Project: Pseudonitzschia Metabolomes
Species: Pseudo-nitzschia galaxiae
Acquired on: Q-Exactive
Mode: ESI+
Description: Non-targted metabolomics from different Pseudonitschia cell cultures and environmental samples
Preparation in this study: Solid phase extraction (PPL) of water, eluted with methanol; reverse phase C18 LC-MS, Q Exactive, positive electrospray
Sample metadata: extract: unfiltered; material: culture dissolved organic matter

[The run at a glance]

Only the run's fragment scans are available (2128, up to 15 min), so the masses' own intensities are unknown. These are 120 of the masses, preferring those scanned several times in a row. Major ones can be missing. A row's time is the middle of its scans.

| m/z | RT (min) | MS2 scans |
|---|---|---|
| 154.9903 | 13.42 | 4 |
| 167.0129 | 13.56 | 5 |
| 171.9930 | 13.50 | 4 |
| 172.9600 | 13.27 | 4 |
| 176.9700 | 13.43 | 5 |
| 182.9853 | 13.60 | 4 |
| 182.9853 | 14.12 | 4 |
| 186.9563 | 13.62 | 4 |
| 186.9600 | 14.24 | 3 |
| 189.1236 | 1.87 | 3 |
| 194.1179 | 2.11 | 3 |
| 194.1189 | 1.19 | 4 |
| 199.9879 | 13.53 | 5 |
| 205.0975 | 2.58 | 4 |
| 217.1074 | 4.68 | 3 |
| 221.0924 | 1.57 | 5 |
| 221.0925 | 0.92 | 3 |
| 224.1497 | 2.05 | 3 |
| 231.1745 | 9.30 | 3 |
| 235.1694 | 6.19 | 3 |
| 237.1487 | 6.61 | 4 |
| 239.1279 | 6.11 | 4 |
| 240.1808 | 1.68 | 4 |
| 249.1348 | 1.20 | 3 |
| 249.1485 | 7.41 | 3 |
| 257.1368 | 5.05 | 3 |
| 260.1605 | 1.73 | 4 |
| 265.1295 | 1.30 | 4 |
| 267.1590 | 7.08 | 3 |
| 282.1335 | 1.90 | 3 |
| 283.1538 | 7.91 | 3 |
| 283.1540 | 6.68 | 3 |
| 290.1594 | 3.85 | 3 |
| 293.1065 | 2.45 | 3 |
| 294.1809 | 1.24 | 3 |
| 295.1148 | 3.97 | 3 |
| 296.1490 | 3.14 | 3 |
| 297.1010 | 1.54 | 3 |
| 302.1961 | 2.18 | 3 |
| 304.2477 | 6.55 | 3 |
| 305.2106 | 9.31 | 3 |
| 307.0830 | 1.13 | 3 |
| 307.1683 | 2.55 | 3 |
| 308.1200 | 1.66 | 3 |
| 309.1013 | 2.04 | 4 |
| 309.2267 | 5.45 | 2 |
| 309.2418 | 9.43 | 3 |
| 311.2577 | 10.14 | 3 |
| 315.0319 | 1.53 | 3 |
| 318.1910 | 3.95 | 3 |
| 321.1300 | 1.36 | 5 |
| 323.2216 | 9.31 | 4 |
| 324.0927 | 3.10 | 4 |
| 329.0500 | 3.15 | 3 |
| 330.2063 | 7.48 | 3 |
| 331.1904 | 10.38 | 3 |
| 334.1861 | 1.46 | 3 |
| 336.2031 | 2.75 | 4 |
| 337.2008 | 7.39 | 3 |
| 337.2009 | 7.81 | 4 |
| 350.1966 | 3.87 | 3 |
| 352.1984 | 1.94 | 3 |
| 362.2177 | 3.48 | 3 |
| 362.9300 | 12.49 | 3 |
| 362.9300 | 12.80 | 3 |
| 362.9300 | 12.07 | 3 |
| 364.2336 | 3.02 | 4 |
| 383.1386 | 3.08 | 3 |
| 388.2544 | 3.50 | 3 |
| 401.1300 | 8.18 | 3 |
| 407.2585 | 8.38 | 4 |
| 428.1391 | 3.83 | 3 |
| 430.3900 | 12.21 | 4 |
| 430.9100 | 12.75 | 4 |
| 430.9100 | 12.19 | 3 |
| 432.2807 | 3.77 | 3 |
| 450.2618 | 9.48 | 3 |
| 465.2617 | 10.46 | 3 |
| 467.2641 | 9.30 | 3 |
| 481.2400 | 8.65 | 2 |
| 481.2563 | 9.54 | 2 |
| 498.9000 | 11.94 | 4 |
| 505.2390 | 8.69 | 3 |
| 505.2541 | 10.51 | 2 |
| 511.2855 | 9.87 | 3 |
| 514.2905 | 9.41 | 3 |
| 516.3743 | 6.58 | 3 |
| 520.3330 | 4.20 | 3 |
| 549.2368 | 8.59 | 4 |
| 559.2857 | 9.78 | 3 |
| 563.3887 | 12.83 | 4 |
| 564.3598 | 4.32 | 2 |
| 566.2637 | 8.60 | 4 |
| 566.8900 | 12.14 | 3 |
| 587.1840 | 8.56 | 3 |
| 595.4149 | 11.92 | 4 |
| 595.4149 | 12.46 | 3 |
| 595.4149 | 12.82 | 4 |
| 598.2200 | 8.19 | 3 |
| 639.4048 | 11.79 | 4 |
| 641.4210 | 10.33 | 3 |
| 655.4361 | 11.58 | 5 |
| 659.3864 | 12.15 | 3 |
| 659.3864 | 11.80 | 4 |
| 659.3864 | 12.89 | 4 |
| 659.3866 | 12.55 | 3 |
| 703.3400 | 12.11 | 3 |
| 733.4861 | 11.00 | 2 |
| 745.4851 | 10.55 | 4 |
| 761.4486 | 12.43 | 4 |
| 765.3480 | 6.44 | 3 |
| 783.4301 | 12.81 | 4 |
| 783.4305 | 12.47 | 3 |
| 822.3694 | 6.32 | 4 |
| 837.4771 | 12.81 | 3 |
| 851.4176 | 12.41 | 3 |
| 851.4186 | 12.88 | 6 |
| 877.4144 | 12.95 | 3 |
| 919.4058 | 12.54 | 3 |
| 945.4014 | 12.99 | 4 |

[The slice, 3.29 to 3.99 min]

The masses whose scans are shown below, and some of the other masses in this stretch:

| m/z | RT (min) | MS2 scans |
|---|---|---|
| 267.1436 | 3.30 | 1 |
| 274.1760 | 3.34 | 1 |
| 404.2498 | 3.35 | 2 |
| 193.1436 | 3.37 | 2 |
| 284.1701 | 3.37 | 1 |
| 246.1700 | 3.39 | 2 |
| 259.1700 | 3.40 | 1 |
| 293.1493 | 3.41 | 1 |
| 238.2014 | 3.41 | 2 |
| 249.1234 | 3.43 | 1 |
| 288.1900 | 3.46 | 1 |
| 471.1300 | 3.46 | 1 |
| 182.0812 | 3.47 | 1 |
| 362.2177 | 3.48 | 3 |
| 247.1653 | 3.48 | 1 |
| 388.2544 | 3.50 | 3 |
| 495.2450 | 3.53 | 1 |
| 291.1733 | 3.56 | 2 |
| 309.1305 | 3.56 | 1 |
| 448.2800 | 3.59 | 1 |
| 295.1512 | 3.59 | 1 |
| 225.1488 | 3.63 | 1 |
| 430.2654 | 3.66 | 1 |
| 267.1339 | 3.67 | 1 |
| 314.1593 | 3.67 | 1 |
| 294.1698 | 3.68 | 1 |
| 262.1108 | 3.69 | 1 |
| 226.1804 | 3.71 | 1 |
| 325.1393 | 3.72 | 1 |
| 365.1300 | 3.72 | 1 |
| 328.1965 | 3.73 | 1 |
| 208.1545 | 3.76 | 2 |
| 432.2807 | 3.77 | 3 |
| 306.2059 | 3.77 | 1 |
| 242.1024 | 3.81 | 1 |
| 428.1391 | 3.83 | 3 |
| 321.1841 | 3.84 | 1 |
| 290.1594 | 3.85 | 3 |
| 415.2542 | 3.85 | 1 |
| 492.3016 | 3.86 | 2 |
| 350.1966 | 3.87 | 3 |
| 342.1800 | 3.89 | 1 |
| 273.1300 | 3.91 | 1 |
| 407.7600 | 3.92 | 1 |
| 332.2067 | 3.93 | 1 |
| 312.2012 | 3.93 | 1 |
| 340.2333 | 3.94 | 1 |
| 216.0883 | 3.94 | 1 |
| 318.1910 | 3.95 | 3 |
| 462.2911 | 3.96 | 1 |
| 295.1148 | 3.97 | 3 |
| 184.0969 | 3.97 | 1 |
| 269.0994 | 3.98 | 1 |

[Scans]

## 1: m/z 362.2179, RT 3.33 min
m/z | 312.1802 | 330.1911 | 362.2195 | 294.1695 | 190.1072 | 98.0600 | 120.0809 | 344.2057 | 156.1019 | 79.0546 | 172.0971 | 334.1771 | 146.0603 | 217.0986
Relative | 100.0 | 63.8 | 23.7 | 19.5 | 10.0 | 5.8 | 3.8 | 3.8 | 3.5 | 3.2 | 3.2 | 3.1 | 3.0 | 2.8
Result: Ion C17H32NO7+, likely [M+H]+ of C17H31NO7; structure open. Confidence 0.94.
Peaks:
98.0600 C5H8NO+
190.1072 C8H16NO4+
294.1695 C16H24NO4+
312.1802 C16H26NO5+
330.1911 C16H28NO6+ (CH4O lost)
362.2195 C17H32NO7+ (precursor)

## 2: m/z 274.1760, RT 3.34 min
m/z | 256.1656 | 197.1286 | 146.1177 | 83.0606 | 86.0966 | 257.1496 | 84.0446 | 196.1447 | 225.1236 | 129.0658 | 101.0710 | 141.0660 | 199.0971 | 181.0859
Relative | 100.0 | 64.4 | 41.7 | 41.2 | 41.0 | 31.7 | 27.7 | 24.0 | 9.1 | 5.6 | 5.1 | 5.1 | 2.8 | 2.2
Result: Ion C12H24N3O4+, likely [M+H]+ of C12H23N3O4; structure open. Confidence 1.00. Likely class: Carboxylic acids and derivatives.
Structure candidates for C12H23N3O4 [M+H]+, most likely first:
COC(=O)C(CC(C)C)NC(=O)C(N)CCC(N)=O (in silico), p=0.18
something else, p=0.82
Peaks:
83.0606 C4H7N2+
84.0446 C4H6NO+
86.0966 C5H12N+
101.0710 C4H9N2O+
129.0658 C5H9N2O2+
141.0660 C6H9N2O2+
146.1177 C7H16NO2+
196.1447 C10H18N3O+ (C2H6O3 lost)
197.1286 C10H17N2O2+ (C2H7NO2 lost)
225.1236 C11H17N2O3+
256.1656 C12H22N3O3+ (H2O lost)
257.1496 C12H21N2O4+ (NH3 lost)

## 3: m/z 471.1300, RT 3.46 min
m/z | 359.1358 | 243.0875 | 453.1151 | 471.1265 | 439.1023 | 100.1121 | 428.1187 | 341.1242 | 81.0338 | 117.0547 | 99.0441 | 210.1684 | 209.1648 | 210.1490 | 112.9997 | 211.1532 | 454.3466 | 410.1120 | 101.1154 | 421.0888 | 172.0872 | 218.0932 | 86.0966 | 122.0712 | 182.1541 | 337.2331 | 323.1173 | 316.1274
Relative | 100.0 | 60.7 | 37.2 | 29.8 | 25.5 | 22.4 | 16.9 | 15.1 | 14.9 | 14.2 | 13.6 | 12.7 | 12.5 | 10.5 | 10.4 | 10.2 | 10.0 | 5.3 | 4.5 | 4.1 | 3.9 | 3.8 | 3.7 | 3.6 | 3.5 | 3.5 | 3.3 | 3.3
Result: Ion C18H24N4O9P+, likely [M+H]+ of C18H23N4O9P; structure open. Confidence 0.95. Likely class: Pteridines and derivatives.
Structure candidates for C18H23N4O9P [M+H]+, most likely first:
COP(=O)(O)OCC(O)C(O)C(O)Cn1c2nc(=O)[nH]c(=O)c-2nc2cc(C)c(C)cc21, p=0.45
something else, p=0.55
Peaks:
81.0338 C5H5O+
99.0441 C5H7O2+
100.1121 C6H14N+
112.9997 CH6O4P+
117.0547 C5H9O3+
209.1648 C12H21N2O+
210.1490 C12H20NO2+
359.1358 C17H19N4O5+
410.1120 C17H21N3O7P+ (CH3NO2 lost)
439.1023 C17H20N4O8P+ (CH4O lost)
471.1265 C18H24N4O9P+ (precursor)

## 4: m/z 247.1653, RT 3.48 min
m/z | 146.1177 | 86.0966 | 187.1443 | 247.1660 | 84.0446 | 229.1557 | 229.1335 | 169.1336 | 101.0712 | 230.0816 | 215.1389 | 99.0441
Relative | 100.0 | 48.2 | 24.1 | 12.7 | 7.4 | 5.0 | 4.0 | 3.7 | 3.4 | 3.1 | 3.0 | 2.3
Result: Ion C11H23N2O4+, likely [M+H]+ of C11H22N2O4; structure open. Confidence 0.99. Likely class: Carboxylic acids and derivatives.
Structure candidates for C11H22N2O4 [M+H]+, most likely first:
CCC(C)C(NC(=O)C(N)C(C)O)C(=O)OC (in silico), p=0.07
COC(=O)C(CC(C)C)NC(=O)C(N)C(C)O (in silico), p=0.06
something else, p=0.87
Peaks:
84.0446 C4H6NO+
86.0966 C5H12N+
146.1177 C7H16NO2+
187.1443 C9H19N2O2+ (C2H4O2 lost)
229.1557 C11H21N2O3+ (H2O lost)
247.1660 C11H23N2O4+ (precursor)

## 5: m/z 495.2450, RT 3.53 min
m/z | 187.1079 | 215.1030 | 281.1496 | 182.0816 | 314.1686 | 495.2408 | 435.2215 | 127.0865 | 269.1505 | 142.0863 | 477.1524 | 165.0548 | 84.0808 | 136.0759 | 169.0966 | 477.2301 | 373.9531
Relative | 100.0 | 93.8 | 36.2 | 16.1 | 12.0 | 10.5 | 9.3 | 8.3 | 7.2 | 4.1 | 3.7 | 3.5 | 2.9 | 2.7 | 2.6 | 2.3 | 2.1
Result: Ion C23H35N4O8+, likely [M+H]+ of C23H34N4O8; structure open. Confidence 0.99.
Structure candidates for C23H34N4O8 [M+H]+, most likely first:
CC(C)C(NC(=O)C(N)CC(=O)O)C(=O)NC(C(=O)NC(Cc1ccc(O)cc1)C(=O)O)C(C)C (in silico), p=0.13
CCCC(NC(=O)C(N)CC(=O)O)C(=O)NC(C(=O)NC(Cc1ccc(O)cc1)C(=O)O)C(C)C, p=0.04
something else, p=0.83
Peaks:
127.0865 C6H11N2O+
142.0863 C7H12NO2+
182.0816 C9H12NO3+
187.1079 C8H15N2O3+
215.1030 C9H15N2O4+
269.1505 C13H21N2O4+
281.1496 C14H21N2O4+
495.2408 C23H35N4O8+ (precursor)

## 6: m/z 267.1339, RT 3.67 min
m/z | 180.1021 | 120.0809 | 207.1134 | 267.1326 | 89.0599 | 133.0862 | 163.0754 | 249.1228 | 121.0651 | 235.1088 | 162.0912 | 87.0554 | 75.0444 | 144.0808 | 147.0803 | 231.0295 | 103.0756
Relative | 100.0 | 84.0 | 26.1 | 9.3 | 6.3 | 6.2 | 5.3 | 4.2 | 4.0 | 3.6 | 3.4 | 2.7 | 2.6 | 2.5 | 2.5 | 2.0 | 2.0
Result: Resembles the [M+H]+ spectrum of 3-hydroxypentanoyl phenylalanine (CCC(O)CC(=O)NC(Cc1ccccc1)C(=O)O, m/z 266.1387); the precursor differs by +N -CH. (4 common, 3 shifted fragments) Formula C13H18N2O4, [M+H]+. Treat the relationship as a lead only.
Peaks:
120.0809 C8H10N+
121.0651 C8H9O+
163.0754 C10H11O2+
180.1021 C10H14NO2+ (C3H5NO2 lost)
207.1134 C11H15N2O2+ (C2H4O2 lost)
235.1088 C12H15N2O3+ (CH4O lost)
267.1326 C13H19N2O4+ (precursor)

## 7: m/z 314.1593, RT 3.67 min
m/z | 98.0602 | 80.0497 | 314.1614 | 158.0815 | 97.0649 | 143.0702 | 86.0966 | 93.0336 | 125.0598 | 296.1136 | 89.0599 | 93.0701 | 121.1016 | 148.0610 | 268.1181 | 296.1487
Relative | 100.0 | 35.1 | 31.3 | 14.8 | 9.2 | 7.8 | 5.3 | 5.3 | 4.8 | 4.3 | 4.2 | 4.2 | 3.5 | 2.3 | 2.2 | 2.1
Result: Composition C15H24NO6+; not identified further. Confidence 0.99.
Peaks:
80.0497 C5H6N+
86.0966 C5H12N+
89.0599 C4H9O2+
93.0336 C6H5O+
93.0701 C7H9+
97.0649 C6H9O+
98.0602 C5H8NO+
125.0598 C7H9O2+
143.0702 C7H11O3+
158.0815 C7H12NO3+
314.1614 C15H24NO6+ (precursor)

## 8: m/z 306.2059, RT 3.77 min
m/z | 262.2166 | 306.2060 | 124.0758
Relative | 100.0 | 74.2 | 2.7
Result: Composition C18H28NO3+; not identified further. Confidence 0.95.
Peaks:
262.2166 C17H28NO+ (CO2 lost)
306.2060 C18H28NO3+ (precursor)

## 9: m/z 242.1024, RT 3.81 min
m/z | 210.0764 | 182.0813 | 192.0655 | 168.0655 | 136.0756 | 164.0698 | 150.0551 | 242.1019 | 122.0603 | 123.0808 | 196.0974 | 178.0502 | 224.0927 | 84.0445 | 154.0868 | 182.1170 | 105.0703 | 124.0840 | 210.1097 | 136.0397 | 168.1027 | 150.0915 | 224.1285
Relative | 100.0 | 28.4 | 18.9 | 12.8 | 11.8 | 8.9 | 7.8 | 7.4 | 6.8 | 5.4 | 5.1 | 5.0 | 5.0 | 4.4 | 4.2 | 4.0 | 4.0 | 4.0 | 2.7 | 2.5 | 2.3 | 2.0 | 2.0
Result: Ion C11H16NO5+, likely [M+H]+ of C11H15NO5; structure open. Confidence 0.87.
Peaks:
84.0445 C4H6NO+
105.0703 C8H9+
122.0603 C7H8NO+
123.0808 C8H11O+
136.0756 C8H10NO+
150.0551 C8H8NO2+ (C3H8O3 lost)
154.0868 C8H12NO2+ (C3H4O3 lost)
168.0655 C8H10NO3+ (C3H6O2 lost)
178.0502 C9H8NO3+
182.0813 C9H12NO3+ (C2H4O2 lost)
192.0655 C10H10NO3+
196.0974 C10H14NO3+ (CH2O2 lost)
210.0764 C10H12NO4+ (CH4O lost)
224.0927 C11H14NO4+ (H2O lost)
242.1019 C11H16NO5+ (precursor)

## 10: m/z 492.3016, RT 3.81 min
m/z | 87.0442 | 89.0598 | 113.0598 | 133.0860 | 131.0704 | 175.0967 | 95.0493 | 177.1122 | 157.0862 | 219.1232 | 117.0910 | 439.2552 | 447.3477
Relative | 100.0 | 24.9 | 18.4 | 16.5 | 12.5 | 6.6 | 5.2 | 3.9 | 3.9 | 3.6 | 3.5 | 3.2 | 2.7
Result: [M+NH4]+ of C20H42O12; a weak lead is OCCOCCOCCOCCOCCOOCCOCCOCCOCCOCCO or something close to it. Confidence 0.52. Likely class: Organooxygen compounds.
Structure candidates for C20H42O12 [M+NH4]+, most likely first:
OCCOCCOCCOCCOCCOOCCOCCOCCOCCOCCO, p=0.20
something else, p=0.80
Peaks:
87.0442 C4H7O2+
89.0598 C4H9O2+
95.0493 C6H7O+
113.0598 C6H9O2+
131.0704 C6H11O3+
133.0860 C6H13O3+
175.0967 C8H15O4+

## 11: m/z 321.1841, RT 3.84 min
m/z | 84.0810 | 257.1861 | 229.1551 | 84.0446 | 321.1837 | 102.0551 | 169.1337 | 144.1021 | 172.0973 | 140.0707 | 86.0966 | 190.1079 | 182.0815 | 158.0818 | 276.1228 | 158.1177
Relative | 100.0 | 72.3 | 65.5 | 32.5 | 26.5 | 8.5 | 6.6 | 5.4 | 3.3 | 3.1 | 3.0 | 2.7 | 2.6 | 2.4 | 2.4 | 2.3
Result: Tentative formulas, best first: C14H29N2O4S+, score 0.42. Small ions: 169.1337 C9H17N2O+, 144.1021 C7H14NO2+, 102.0551 C4H8NO2+, 84.0810 C5H10N+, 84.0446 C4H6NO+. Possible markers: 84.0810 (lysine or pipecolate immonium), 84.0446 (glutamate or glutamine fragment).

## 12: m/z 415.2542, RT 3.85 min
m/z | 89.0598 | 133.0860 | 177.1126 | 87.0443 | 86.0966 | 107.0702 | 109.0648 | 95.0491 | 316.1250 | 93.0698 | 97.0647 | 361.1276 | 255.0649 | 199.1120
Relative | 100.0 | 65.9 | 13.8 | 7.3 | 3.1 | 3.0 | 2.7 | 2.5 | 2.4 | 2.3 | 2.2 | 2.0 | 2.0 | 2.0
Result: Likely Nonaethylene glycol, OCCOCCOCCOCCOCCOCCOCCOCCOCCO (C18H38O10, [M+H]+). Confidence 0.90. Likely class: Organooxygen compounds.
Structure candidates for C18H38O10 [M+H]+, most likely first:
Nonaethylene glycol, OCCOCCOCCOCCOCCOCCOCCOCCOCCO, p=0.90
something else, p=0.10
Peaks:
87.0443 C4H7O2+
89.0598 C4H9O2+
133.0860 C6H13O3+
177.1126 C8H17O4+

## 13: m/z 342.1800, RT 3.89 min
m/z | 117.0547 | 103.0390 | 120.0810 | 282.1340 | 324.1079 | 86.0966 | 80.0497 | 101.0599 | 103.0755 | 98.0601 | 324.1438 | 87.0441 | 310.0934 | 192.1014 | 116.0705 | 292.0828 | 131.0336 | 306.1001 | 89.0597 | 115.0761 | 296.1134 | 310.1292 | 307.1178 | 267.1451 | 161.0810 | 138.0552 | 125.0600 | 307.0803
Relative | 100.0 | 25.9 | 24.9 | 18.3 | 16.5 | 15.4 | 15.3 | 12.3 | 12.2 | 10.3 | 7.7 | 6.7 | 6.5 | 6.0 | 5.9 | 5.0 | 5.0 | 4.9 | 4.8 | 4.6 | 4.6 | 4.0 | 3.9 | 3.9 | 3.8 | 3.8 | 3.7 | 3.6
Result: Small ions: 120.0810 C8H10N+, 117.0547 C5H9O3+, 116.0705 C5H10NO2+, 103.0755 C5H11O2+, 103.0390 C4H7O3+, 101.0599 C5H9O2+, 98.0601 C5H8NO+, 87.0441 C4H7O2+, 86.0966 C5H12N+, 80.0497 C5H6N+. Possible markers: 120.0810 (phenylalanine immonium), 86.0966 (leucine or isoleucine immonium).

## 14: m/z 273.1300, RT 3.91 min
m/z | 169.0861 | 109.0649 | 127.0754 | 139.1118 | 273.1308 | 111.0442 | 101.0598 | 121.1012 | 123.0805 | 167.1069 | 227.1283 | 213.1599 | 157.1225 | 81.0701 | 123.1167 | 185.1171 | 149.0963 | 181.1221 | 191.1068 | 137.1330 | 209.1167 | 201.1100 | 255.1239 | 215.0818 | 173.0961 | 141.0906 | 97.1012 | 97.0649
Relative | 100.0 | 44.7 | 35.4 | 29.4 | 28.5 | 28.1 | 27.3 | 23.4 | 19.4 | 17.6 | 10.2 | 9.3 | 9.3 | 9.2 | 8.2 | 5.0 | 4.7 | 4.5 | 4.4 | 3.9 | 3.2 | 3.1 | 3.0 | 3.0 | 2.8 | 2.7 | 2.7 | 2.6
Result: Tentative composition C11H22NaO6+. A better scan would help confirm this. Confidence 0.64.
Peaks:
81.0701 C6H9+
101.0598 C5H9O2+
109.0649 C7H9O+
111.0442 C6H7O2+
121.1012 C9H13+
123.0805 C8H11O+
123.1167 C9H15+
127.0754 C7H11O2+
139.1118 C9H15O+
149.0963 C10H13O+
157.1225 C9H17O2+
167.1069 C10H15O2+
169.0861 C9H13O3+
181.1221 C11H17O2+
185.1171 C10H17O3+
273.1308 C11H22NaO6+ (precursor)

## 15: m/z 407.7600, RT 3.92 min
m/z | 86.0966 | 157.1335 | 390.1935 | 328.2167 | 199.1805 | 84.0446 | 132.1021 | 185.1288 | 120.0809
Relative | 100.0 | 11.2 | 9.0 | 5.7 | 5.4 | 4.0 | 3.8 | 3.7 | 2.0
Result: Small ions: 157.1335 C8H17N2O+, 86.0966 C5H12N+. Possible markers: 86.0966 (leucine or isoleucine immonium).

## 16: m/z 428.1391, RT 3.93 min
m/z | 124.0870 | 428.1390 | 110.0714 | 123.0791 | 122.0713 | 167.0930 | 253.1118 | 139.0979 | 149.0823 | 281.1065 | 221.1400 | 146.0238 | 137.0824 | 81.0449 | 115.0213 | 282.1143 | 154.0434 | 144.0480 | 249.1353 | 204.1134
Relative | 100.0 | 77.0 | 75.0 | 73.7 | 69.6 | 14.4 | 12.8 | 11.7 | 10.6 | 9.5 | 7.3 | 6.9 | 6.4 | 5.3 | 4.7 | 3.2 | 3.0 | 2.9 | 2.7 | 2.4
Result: Tentative formulas, best first: C20H22N5O4S+, score 0.69. If right, neutral C20H21N5O4S, [M+H]+. Under C20H22N5O4S+: peaks explained: 281.1065 C12H17N4O2S+, 253.1118 C11H17N4OS+, 167.0930 C7H11N4O+, 149.0823 C7H9N4+, 139.0979 C6H11N4+, 137.0824 C6H9N4+, 124.0870 C6H10N3+, 122.0713 C6H8N3+, 115.0213 C5H7OS+, 110.0714 C5H8N3+, 81.0449 C4H5N2+.

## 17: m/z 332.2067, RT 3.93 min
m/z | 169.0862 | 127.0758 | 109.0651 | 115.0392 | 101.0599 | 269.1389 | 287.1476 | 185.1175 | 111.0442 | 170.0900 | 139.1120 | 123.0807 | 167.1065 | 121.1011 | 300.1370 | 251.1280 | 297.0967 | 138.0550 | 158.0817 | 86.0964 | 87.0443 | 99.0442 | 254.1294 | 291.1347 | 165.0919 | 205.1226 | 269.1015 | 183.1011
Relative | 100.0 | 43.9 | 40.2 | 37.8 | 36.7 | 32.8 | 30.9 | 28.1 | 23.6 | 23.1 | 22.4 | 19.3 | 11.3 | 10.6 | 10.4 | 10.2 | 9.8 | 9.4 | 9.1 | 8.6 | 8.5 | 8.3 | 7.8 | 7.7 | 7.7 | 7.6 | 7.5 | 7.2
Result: Ion C16H30NO6+, likely [M+NH4]+ of C16H26O6; structure open. A better scan would help confirm this. Confidence 0.77.
Peaks:
87.0443 C4H7O2+
99.0442 C5H7O2+
101.0599 C5H9O2+
109.0651 C7H9O+
111.0442 C6H7O2+
115.0392 C5H7O3+
121.1011 C9H13+
123.0807 C8H11O+
127.0758 C7H11O2+
139.1120 C9H15O+
158.0817 C7H12NO3+
165.0919 C10H13O2+
167.1065 C10H15O2+
169.0862 C9H13O3+
183.1011 C10H15O3+
185.1175 C10H17O3+
205.1226 C13H17O2+
251.1280 C14H19O4+
269.1389 C14H21O5+

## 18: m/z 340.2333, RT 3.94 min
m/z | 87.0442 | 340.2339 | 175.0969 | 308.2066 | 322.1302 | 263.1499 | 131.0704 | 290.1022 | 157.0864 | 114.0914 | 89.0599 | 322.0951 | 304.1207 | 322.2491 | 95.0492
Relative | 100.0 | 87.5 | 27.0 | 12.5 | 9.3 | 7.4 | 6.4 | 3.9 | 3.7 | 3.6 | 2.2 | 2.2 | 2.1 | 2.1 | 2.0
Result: Tentative composition C15H34NO7+. Another ion of the same compound would help confirm this. Confidence 0.63.
Peaks:
87.0442 C4H7O2+
131.0704 C6H11O3+
175.0969 C8H15O4+
263.1499 C12H23O6+
308.2066 C14H30NO6+ (CH4O lost)
340.2339 C15H34NO7+ (precursor)

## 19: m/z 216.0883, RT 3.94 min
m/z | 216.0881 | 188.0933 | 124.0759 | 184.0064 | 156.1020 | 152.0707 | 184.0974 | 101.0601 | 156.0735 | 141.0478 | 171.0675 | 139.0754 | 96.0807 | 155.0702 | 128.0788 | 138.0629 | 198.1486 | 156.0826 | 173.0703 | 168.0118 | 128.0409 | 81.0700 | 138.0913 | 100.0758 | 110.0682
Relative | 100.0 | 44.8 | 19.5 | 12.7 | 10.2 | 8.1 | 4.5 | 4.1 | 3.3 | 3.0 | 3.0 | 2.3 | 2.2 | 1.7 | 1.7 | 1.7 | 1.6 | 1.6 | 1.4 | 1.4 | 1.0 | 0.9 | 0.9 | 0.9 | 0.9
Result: Mass differences fit CO to 188.0933. Small ions: 156.1020 C8H14NO2+, 152.0707 C8H10NO2+, 124.0759 C7H10NO+, 101.0601 C5H9O2+.

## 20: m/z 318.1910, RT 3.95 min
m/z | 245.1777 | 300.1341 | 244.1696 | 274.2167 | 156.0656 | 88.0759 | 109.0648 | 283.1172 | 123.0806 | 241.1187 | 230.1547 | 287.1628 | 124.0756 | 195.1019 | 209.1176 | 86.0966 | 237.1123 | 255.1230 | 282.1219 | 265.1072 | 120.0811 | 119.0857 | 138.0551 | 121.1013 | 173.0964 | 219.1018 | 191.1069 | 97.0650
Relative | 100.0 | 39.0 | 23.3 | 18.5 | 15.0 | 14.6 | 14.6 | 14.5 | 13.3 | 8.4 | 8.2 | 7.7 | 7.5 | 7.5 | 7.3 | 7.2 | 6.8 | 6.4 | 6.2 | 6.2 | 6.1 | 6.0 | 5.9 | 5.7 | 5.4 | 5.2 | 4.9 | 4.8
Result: Composition C15H28NO6+; not identified further. A better scan would help confirm this.

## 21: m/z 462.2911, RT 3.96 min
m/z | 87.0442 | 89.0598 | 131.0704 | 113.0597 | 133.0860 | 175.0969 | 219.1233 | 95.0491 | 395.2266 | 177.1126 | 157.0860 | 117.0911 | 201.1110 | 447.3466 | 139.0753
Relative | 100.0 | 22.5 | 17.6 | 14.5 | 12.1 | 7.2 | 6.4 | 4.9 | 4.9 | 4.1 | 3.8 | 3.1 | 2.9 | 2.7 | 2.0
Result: Ion C19H44NO11+, likely [M+NH4]+ of C19H40O11; structure open. Confidence 0.75.
Structure candidates for C19H40O11 [M+NH4]+, most likely first:
COC(O)COCCOCCOCCOCCOCCOCCOCCOCCO, p=0.18
OCCOCCOCCOCCOCCOCCOCCOCCOCCOCO, p=0.05
something else, p=0.77
Peaks:
87.0442 C4H7O2+
89.0598 C4H9O2+
95.0491 C6H7O+
113.0597 C6H9O2+
131.0704 C6H11O3+
133.0860 C6H13O3+
175.0969 C8H15O4+
177.1126 C8H17O4+
219.1233 C10H19O5+

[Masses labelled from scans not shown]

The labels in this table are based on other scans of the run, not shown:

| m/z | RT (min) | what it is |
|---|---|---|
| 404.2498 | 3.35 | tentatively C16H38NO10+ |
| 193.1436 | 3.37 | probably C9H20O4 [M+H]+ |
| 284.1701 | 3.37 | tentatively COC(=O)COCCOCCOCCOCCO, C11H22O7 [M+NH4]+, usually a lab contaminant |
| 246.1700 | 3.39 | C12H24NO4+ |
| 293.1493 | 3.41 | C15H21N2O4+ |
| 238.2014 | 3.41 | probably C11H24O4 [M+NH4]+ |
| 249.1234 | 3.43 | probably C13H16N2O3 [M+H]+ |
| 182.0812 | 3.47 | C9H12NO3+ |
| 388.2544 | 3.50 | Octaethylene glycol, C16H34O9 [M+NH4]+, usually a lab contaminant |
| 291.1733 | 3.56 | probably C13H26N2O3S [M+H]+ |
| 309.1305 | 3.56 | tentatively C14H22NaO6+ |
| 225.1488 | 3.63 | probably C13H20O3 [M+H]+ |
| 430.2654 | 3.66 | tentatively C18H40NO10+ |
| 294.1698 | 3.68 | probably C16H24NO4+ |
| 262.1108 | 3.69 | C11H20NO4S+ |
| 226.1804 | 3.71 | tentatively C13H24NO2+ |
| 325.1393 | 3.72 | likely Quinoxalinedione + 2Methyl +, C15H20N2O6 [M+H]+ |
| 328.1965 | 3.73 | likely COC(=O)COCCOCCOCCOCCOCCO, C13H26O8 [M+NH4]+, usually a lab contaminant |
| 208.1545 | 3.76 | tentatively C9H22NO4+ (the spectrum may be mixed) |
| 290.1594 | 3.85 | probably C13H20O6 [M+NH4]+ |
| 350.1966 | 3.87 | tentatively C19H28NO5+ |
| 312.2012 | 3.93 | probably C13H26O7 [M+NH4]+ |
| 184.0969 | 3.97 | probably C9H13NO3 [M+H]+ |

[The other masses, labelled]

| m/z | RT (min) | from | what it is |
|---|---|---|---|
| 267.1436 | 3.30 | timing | probably [M+H]+ of the molecule that gives 284.1701 (tentatively COC(=O)COCCOCCOCCOCCO), usually a lab contaminant |
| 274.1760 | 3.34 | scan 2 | probably C12H23N3O4 [M+H]+ |
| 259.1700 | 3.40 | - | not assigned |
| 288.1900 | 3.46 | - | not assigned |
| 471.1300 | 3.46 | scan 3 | probably C18H23N4O9P [M+H]+ |
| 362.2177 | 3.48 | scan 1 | probably C17H31NO7 [M+H]+ |
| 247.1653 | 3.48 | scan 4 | probably C11H22N2O4 [M+H]+ |
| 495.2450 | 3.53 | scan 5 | probably C23H34N4O8 [M+H]+ |
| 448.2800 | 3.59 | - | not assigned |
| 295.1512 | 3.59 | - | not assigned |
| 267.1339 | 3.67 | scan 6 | probably C13H18N2O4 [M+H]+ |
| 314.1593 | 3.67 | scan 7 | C15H24NO6+ |
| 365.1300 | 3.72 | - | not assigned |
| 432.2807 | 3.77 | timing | probably [M+NH4]+ of the molecule that gives 415.2542 (likely Nonaethylene glycol), usually a lab contaminant |
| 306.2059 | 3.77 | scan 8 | C18H28NO3+ |
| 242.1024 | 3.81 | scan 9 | probably C11H15NO5 [M+H]+ |
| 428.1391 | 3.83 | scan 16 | not assigned |
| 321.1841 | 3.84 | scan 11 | not assigned |
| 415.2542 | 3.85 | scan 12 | likely Nonaethylene glycol, C18H38O10 [M+H]+, usually a lab contaminant |
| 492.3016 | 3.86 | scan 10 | tentatively OCCOCCOCCOCCOCCOOCCOCCOCCOCCOCCO or an isomer, C20H42O12 [M+NH4]+, usually a lab contaminant |
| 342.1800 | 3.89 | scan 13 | not assigned |
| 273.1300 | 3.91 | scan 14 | tentatively C11H22NaO6+ |
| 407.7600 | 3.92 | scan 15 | not assigned |
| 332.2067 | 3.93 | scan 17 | probably C16H26O6 [M+NH4]+ |
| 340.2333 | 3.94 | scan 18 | tentatively C15H34NO7+ |
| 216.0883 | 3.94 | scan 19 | not assigned |
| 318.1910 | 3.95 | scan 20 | probably C15H28NO6+ |
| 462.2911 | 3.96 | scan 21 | probably C19H40O11 [M+NH4]+ |
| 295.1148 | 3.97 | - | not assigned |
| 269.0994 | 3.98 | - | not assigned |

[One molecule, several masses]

- At 3.37 min, 2 masses probably come from one molecule, tentatively COC(=O)COCCOCCOCCOCCO (C11H22O7), usually a lab contaminant: 284.1701 [M+NH4]+ and 267.1436 [M+H]+.
- At 3.85 min, 2 masses probably come from one molecule, likely Nonaethylene glycol (C18H38O10), usually a lab contaminant: 415.2542 [M+H]+ and 432.2807 [M+NH4]+.